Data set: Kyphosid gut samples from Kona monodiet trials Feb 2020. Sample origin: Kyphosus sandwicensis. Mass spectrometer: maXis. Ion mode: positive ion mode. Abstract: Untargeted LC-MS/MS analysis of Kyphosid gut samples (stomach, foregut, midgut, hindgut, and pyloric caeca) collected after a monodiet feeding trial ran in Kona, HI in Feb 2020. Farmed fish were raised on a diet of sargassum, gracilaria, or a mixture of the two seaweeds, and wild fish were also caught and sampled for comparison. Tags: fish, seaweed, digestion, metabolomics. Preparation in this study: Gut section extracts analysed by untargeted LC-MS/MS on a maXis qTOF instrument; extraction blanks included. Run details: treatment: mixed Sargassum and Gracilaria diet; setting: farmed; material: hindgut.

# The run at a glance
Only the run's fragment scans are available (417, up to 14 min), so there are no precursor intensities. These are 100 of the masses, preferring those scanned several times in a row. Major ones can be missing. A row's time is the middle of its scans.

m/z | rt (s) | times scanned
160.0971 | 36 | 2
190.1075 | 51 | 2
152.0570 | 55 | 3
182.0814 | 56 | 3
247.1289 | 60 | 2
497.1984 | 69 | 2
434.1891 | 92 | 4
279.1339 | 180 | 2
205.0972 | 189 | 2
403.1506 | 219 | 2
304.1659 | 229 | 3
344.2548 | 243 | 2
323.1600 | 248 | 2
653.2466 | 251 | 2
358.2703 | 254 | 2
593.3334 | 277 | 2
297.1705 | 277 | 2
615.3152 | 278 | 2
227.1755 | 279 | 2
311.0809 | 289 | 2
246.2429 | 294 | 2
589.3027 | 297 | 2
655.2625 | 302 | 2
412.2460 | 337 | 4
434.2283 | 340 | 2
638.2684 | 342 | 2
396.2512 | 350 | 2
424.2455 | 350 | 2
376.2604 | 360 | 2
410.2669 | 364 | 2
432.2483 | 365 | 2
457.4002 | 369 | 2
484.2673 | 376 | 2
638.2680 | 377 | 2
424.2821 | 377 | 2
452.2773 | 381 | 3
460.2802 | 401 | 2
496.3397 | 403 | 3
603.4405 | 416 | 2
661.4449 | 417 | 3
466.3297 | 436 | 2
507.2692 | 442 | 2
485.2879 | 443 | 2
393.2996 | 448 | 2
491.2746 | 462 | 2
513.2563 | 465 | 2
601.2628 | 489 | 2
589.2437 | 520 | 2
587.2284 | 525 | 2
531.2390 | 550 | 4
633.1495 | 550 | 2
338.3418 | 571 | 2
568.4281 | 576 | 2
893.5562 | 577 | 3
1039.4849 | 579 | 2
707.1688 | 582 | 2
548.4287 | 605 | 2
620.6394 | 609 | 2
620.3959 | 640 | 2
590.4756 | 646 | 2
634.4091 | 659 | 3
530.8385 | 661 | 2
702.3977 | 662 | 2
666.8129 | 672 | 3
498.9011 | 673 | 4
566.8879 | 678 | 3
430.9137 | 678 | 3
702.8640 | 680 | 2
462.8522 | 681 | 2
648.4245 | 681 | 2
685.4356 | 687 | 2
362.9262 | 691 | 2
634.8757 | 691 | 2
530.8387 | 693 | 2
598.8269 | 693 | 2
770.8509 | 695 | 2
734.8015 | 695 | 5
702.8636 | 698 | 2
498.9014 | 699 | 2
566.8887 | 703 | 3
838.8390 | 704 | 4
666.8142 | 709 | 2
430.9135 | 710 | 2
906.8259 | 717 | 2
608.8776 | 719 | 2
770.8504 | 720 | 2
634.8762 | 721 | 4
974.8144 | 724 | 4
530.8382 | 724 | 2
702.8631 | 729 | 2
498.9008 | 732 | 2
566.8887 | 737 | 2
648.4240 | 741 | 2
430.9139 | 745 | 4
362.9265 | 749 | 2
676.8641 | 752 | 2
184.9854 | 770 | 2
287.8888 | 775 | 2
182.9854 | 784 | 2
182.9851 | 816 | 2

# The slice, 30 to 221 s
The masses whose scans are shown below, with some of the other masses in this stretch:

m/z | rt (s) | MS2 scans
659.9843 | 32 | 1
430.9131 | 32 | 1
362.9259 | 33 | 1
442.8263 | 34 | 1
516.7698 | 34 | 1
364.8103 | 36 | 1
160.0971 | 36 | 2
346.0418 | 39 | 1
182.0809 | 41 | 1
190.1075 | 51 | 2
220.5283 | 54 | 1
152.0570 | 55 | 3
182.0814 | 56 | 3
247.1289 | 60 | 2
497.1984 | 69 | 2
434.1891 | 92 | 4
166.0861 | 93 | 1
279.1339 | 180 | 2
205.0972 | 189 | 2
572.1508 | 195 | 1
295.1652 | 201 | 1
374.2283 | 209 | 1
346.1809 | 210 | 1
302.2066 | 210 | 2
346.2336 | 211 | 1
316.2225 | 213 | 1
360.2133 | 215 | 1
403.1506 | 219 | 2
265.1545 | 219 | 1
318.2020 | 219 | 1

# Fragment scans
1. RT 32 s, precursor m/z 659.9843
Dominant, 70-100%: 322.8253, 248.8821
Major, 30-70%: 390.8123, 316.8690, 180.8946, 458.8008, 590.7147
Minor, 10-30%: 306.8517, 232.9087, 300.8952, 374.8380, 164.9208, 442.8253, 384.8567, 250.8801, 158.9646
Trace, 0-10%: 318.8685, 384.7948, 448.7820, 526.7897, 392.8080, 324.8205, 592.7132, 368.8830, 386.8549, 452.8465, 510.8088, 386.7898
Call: Reads as inorganic or metal-containing ion.

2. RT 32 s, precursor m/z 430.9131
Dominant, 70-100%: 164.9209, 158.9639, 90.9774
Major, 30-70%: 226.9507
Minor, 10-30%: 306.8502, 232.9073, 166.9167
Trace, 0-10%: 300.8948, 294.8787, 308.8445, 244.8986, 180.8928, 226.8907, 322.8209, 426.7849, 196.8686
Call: Reads as salt cluster ion.

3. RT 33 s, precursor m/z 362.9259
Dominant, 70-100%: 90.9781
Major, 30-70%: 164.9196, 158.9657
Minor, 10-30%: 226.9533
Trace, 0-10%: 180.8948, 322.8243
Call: Reads as salt cluster ion.

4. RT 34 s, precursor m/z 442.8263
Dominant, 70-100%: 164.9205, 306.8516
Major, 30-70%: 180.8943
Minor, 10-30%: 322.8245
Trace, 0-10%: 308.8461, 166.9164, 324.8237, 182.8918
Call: Reads as inorganic or metal-containing ion.

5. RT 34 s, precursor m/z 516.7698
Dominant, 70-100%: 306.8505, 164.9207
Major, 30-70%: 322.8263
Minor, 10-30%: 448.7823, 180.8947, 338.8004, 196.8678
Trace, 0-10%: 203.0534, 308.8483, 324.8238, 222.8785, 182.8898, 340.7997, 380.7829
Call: Reads as inorganic or metal-containing ion.

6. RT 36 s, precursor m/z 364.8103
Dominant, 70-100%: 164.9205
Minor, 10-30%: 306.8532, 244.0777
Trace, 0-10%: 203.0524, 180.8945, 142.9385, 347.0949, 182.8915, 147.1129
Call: Reads as inorganic or metal-containing ion.

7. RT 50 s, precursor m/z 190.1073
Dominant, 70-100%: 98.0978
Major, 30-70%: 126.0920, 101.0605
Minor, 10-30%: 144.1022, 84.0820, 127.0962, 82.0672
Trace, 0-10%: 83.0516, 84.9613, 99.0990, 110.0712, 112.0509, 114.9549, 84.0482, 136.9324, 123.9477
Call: Ion formula C8H16NO4+; adduct and structure open. A better scan would help confirm this.
Peak formulas, by exact mass:
144.1022: C7H14NO2+ (CH2O2 lost)
126.0920: C7H12NO+ (CH2O2 + H2O lost)
101.0605: C5H9O2+ (C3H7NO2 lost)
84.0820: C5H10N+

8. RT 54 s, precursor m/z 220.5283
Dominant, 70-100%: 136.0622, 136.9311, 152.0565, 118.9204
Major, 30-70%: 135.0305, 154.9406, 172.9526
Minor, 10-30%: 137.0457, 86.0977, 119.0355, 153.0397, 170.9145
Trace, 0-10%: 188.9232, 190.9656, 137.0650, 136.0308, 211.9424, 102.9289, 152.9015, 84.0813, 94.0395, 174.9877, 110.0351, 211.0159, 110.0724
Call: No annotation.

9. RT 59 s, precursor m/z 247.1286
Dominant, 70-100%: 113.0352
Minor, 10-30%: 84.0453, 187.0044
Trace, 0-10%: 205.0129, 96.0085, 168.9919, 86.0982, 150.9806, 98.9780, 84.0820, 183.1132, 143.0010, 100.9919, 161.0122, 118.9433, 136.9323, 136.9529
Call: Tentative composition C10H19N2O5+.
Peak formulas, by exact mass:
183.1132: C9H15N2O2+ (CH2O2 + H2O lost)
113.0352: C4H5N2O2+
96.0085: C4H2NO2+
84.0820: C5H10N+
84.0453: C4H6NO+

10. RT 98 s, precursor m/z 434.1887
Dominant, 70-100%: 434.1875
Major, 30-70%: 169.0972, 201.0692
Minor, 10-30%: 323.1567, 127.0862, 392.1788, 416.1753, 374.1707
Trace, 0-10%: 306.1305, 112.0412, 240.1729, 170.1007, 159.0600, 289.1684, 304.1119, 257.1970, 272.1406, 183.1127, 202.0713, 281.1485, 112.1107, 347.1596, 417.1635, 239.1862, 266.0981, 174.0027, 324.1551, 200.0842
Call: Neutral losses: NH3 to 417.1635, C2H2O to 392.1788.

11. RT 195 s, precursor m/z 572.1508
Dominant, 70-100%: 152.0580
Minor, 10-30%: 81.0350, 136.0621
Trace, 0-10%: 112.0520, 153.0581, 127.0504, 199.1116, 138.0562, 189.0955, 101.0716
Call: Likely formula C20H26N7O11P ([M+H]+, ion C20H27N7O11P+). Likely class: Pyrimidine nucleotides.
Structure candidates for C20H26N7O11P [M+H]+, most likely first:
Cc1cn(C2CC(OP(=O)(O)OCC3OC(n4cnc5c(=O)[nH]c(N)nc54)CC3O)C(CO)O2)c(=O)[nH]c1=O: 0.14
Cc1cn(C2CC(O)C(COP(=O)(O)OC3CC(n4cnc5c(=O)[nH]c(N)nc54)OC3CO)O2)c(=O)[nH]c1=O: 0.12
none of these: 0.74
Peak formulas, by exact mass:
138.0562: C7H8NO2+
136.0621: C5H6N5+
127.0504: C5H7N2O2+
101.0716: C4H9N2O+

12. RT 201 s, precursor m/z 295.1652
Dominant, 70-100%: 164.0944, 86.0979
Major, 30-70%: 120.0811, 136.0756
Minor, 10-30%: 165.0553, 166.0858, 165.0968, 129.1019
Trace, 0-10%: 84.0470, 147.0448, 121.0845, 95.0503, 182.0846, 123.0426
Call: [M+H]+ of C15H22N2O4; probably H-Leu-Tyr-OH, CC(C)CC(N)C(=O)NC(Cc1ccc(O)cc1)C(=O)O or a near isomer. Likely class: Carboxylic acids and derivatives.
Structure candidates for C15H22N2O4 [M+H]+, most likely first:
H-Leu-Tyr-OH, CC(C)CC(N)C(=O)NC(Cc1ccc(O)cc1)C(=O)O: 0.15
Ile-Tyr, CCC(C)C(N)C(=O)NC(Cc1ccc(O)cc1)C(=O)O: 0.08
2-(6-aminohexanoylamino)-3-(4-hydroxyphenyl)propanoic acid, NCCCCCC(=O)NC(Cc1ccc(O)cc1)C(=O)O: 0.04
none of these: 0.73
Peak formulas, by exact mass:
165.0553: C9H9O3+
164.0944: C9H12N2O+•
147.0448: C9H7O2+
136.0756: C8H10NO+
129.1019: C6H13N2O+
120.0811: C8H10N+
95.0503: C6H7O+

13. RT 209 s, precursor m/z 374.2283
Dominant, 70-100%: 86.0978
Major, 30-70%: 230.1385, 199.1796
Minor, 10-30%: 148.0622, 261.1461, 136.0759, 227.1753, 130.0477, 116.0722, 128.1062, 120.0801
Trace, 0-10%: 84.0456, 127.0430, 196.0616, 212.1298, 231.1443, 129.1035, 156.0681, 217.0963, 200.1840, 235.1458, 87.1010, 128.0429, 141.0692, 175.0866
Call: Tentative composition C17H32N3O6+. A better scan would help confirm this.

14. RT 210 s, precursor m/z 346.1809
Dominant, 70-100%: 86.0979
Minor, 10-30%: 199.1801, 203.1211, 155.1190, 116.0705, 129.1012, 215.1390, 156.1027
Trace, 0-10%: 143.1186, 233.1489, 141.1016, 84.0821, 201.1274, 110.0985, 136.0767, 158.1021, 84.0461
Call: Fragments with one fitting formula: 156.1027 C8H14NO2+, 143.1186 C7H15N2O+, 136.0767 C8H10NO+, 116.0705 C5H10NO2+.

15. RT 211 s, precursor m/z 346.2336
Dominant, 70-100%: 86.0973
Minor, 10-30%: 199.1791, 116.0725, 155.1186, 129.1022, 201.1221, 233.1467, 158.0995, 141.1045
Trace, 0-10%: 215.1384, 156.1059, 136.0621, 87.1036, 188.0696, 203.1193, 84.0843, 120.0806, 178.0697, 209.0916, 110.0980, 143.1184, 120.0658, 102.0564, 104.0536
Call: Likely formula C16H31N3O5 ([M+H]+, ion C16H32N3O5+). A better scan would help confirm this.
Peak formulas, by exact mass:
155.1186: C8H15N2O+
143.1184: C7H15N2O+
129.1022: C6H13N2O+
120.0806: C8H10N+
120.0658: C4H10NO3+
86.0973: C5H12N+

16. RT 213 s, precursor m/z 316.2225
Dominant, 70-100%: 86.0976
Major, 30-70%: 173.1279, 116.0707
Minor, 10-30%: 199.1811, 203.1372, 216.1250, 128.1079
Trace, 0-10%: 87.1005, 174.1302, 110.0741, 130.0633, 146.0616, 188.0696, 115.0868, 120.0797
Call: Likely formula C15H29N3O4 ([M+H]+, ion C15H30N3O4+). A better scan would help confirm this.
Peak formulas, by exact mass:
199.1811: C11H23N2O+
128.1079: C7H14NO+
116.0707: C5H10NO2+
86.0976: C5H12N+

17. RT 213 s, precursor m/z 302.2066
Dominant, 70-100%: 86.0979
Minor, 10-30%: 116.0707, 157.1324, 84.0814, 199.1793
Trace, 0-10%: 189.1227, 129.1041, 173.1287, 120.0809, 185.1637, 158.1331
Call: Tentative composition C14H28N3O4+. A better scan would help confirm this.

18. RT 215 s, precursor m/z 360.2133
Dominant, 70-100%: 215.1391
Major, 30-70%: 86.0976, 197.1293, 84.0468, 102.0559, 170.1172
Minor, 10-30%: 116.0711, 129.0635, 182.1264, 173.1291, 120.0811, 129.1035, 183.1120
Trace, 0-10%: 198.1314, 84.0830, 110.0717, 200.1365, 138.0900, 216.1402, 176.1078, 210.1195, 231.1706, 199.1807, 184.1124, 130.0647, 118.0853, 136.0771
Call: Tentatively Glu-Val-Leu, CC(C)CC(NC(=O)C(NC(=O)C(N)CCC(=O)O)C(C)C)C(=O)O or a related isomer (C16H29N3O6, [M+H]+). A better scan would help confirm this.
Structure candidates for C16H29N3O6 [M+H]+, most likely first:
Glu-Val-Leu, CC(C)CC(NC(=O)C(NC(=O)C(N)CCC(=O)O)C(C)C)C(=O)O: 0.10
Glu-Leu-Val, CC(C)CC(NC(=O)C(N)CCC(=O)O)C(=O)NC(C(=O)O)C(C)C: 0.08
Glu-Val-Ile, CCC(C)C(NC(=O)C(NC(=O)C(N)CCC(=O)O)C(C)C)C(=O)O: 0.04
Glu-Ile-Val, CCC(C)C(NC(=O)C(N)CCC(=O)O)C(=O)NC(C(=O)O)C(C)C: 0.03
none of these: 0.75
Peak formulas, by exact mass:
231.1706: C11H23N2O3+
215.1391: C10H19N2O3+
199.1807: C11H23N2O+
197.1293: C10H17N2O2+
184.1124: C13H14N+
176.1078: C11H14NO+
173.1291: C8H17N2O2+
170.1172: C9H16NO2+
136.0771: C8H10NO+
129.1035: C6H13N2O+
120.0811: C8H10N+
116.0711: C5H10NO2+
110.0717: C5H8N3+
102.0559: C4H8NO2+
86.0976: C5H12N+

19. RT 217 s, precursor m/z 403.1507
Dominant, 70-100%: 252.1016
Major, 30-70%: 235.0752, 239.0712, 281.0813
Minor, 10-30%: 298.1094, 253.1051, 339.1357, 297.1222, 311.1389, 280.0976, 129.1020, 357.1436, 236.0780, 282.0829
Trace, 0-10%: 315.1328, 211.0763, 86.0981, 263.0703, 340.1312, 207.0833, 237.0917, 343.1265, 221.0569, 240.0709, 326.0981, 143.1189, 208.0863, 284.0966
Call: Tentative composition C20H23N2O7+.
Structure candidates for C20H22N2O7 [M+H]+, most likely first:
CC(=O)NC(Cc1ccc(O)c(-c2cc(CC(N)C(=O)O)ccc2O)c1)C(=O)O (in silico): 0.12
none of these: 0.88
Peak formulas, by exact mass:
339.1357: C19H19N2O4+ (CH2O2 + H2O lost)
298.1094: C17H16NO4+
297.1222: C14H19NO6+•
281.0813: C17H13O4+
280.0976: C17H14NO3+
263.0703: C17H11O3+
239.0712: C15H11O3+
237.0917: C16H13O2+
235.0752: C16H11O2+
221.0569: C10H9N2O4+
211.0763: C14H11O2+
129.1020: C6H13N2O+

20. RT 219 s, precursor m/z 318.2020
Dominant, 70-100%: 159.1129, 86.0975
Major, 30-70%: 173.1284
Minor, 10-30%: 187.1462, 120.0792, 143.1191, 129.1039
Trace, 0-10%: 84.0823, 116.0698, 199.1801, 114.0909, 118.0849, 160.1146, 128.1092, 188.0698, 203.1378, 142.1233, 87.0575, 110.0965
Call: Likely formula C14H27N3O5 ([M+H]+, ion C14H28N3O5+). A better scan would help confirm this.
Structure candidates for C14H27N3O5 [M+H]+, most likely first:
Ser-Val-Leu, CC(C)CC(NC(=O)C(NC(=O)C(N)CO)C(C)C)C(=O)O: 0.08
Leu-Ser-Val, CC(C)CC(N)C(=O)NC(CO)C(=O)NC(C(=O)O)C(C)C: 0.04
none of these: 0.88
Peak formulas, by exact mass:
173.1284: C8H17N2O2+
159.1129: C7H15N2O2+
143.1191: C7H15N2O+
142.1233: C8H16NO+
114.0909: C6H12NO+
110.0965: C7H12N+
86.0975: C5H12N+

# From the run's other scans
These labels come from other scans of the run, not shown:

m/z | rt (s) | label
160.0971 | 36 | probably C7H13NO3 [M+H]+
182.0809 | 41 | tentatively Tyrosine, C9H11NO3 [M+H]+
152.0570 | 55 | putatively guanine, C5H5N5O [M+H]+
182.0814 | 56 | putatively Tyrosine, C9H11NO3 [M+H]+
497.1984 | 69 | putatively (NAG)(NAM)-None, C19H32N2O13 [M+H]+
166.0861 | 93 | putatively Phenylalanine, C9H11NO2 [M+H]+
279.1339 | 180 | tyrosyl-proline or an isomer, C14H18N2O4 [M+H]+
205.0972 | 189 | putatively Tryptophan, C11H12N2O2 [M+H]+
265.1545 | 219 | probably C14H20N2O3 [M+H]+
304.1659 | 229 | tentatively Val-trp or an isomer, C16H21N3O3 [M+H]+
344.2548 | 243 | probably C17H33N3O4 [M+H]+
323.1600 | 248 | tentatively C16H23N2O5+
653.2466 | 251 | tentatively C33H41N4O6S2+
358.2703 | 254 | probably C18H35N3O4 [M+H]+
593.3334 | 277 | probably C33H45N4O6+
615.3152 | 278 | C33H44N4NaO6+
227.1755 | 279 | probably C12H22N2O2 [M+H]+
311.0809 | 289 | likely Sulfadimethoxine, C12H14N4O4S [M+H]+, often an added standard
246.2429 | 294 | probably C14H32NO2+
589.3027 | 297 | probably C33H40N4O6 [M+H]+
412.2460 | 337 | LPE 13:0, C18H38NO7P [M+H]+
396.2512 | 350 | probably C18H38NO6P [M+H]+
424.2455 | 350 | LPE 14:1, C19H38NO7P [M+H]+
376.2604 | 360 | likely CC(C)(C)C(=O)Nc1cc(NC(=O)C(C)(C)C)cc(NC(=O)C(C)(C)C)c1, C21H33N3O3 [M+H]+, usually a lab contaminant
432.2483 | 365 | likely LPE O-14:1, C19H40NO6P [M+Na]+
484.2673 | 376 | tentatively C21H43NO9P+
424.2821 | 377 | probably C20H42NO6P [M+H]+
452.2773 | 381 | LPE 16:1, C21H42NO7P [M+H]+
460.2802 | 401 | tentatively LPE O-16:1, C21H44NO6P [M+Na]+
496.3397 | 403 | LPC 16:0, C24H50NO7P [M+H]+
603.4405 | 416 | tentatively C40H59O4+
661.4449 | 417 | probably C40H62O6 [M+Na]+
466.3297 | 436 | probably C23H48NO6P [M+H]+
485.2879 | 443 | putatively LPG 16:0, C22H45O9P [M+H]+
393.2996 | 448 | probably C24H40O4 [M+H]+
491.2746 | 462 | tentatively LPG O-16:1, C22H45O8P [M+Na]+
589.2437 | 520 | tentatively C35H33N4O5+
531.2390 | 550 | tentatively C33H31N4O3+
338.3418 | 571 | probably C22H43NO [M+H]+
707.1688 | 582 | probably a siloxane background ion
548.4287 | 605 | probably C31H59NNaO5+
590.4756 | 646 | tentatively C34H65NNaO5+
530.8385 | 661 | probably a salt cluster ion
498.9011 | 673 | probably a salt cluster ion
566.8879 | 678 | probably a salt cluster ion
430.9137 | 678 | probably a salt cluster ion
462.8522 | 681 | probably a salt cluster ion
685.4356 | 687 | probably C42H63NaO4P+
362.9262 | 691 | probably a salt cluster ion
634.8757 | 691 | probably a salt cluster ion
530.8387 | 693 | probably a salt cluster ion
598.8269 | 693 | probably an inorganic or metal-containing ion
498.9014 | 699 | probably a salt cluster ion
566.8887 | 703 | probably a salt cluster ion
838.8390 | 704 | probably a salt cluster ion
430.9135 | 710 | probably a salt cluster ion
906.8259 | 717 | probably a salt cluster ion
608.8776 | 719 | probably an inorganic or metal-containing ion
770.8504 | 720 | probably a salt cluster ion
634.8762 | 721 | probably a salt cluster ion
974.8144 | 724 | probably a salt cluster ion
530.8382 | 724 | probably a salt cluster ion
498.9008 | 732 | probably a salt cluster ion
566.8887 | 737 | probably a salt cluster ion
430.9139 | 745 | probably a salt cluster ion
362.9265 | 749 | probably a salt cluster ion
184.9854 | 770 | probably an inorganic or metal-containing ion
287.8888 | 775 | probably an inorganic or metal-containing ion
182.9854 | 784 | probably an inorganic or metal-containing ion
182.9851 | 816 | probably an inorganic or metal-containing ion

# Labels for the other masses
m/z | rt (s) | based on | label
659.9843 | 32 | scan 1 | probably an inorganic or metal-containing ion
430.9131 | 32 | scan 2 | probably a salt cluster ion
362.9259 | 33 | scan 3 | probably a salt cluster ion
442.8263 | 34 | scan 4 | probably an inorganic or metal-containing ion
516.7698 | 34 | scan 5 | probably an inorganic or metal-containing ion
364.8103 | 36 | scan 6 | probably an inorganic or metal-containing ion
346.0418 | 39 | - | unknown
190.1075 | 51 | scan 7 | probably C8H16NO4+
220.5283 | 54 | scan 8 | unknown
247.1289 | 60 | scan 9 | tentatively C10H19N2O5+
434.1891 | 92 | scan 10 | unknown
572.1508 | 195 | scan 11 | probably C20H26N7O11P [M+H]+
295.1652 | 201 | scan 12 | likely H-Leu-Tyr-OH or an isomer, C15H22N2O4 [M+H]+
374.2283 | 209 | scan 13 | tentatively C17H32N3O6+
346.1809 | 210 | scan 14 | unknown
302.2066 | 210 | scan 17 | tentatively C14H28N3O4+
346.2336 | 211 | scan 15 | probably C16H31N3O5 [M+H]+
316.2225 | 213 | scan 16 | probably C15H29N3O4 [M+H]+
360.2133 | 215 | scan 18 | tentatively Glu-Val-Leu or an isomer, C16H29N3O6 [M+H]+
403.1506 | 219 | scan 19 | tentatively C20H23N2O7+
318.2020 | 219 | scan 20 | probably C14H27N3O5 [M+H]+
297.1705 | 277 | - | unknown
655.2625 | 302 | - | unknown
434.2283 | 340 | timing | probably [M+Na]+ of the molecule that gives 412.2460 (LPE 13:0)
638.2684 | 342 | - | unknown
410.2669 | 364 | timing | probably [M+H]+ of the molecule that gives 432.2483 (likely LPE O-14:1)
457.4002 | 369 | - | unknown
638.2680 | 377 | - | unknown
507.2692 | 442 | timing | probably [M+Na]+ of the molecule that gives 485.2879 (putatively LPG 16:0)
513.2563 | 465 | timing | probably [M+2Na-H]+ of the molecule that gives 491.2746 (tentatively LPG O-16:1)
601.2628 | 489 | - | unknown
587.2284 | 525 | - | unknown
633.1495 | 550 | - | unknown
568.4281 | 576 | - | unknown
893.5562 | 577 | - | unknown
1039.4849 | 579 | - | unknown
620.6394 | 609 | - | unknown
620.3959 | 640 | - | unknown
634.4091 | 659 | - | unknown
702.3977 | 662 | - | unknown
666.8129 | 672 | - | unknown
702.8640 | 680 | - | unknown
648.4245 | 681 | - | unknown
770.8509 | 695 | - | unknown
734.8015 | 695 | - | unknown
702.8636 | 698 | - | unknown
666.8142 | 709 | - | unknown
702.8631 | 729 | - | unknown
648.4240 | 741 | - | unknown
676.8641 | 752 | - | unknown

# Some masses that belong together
- At 337 s, 2 masses probably come from one molecule, LPE 13:0 (C18H38NO7P): 412.2460 [M+H]+ and 434.2283 [M+Na]+.
- At 365 s, 2 masses probably come from one molecule, likely LPE O-14:1 (C19H40NO6P): 432.2483 [M+Na]+ and 410.2669 [M+H]+.
- At 443 s, 2 masses probably come from one molecule, putatively LPG 16:0 (C22H45O9P): 485.2879 [M+H]+ and 507.2692 [M+Na]+.
- At 462 s, 2 masses probably come from one molecule, tentatively LPG O-16:1 (C22H45O8P): 491.2746 [M+Na]+ and 513.2563 [M+2Na-H]+.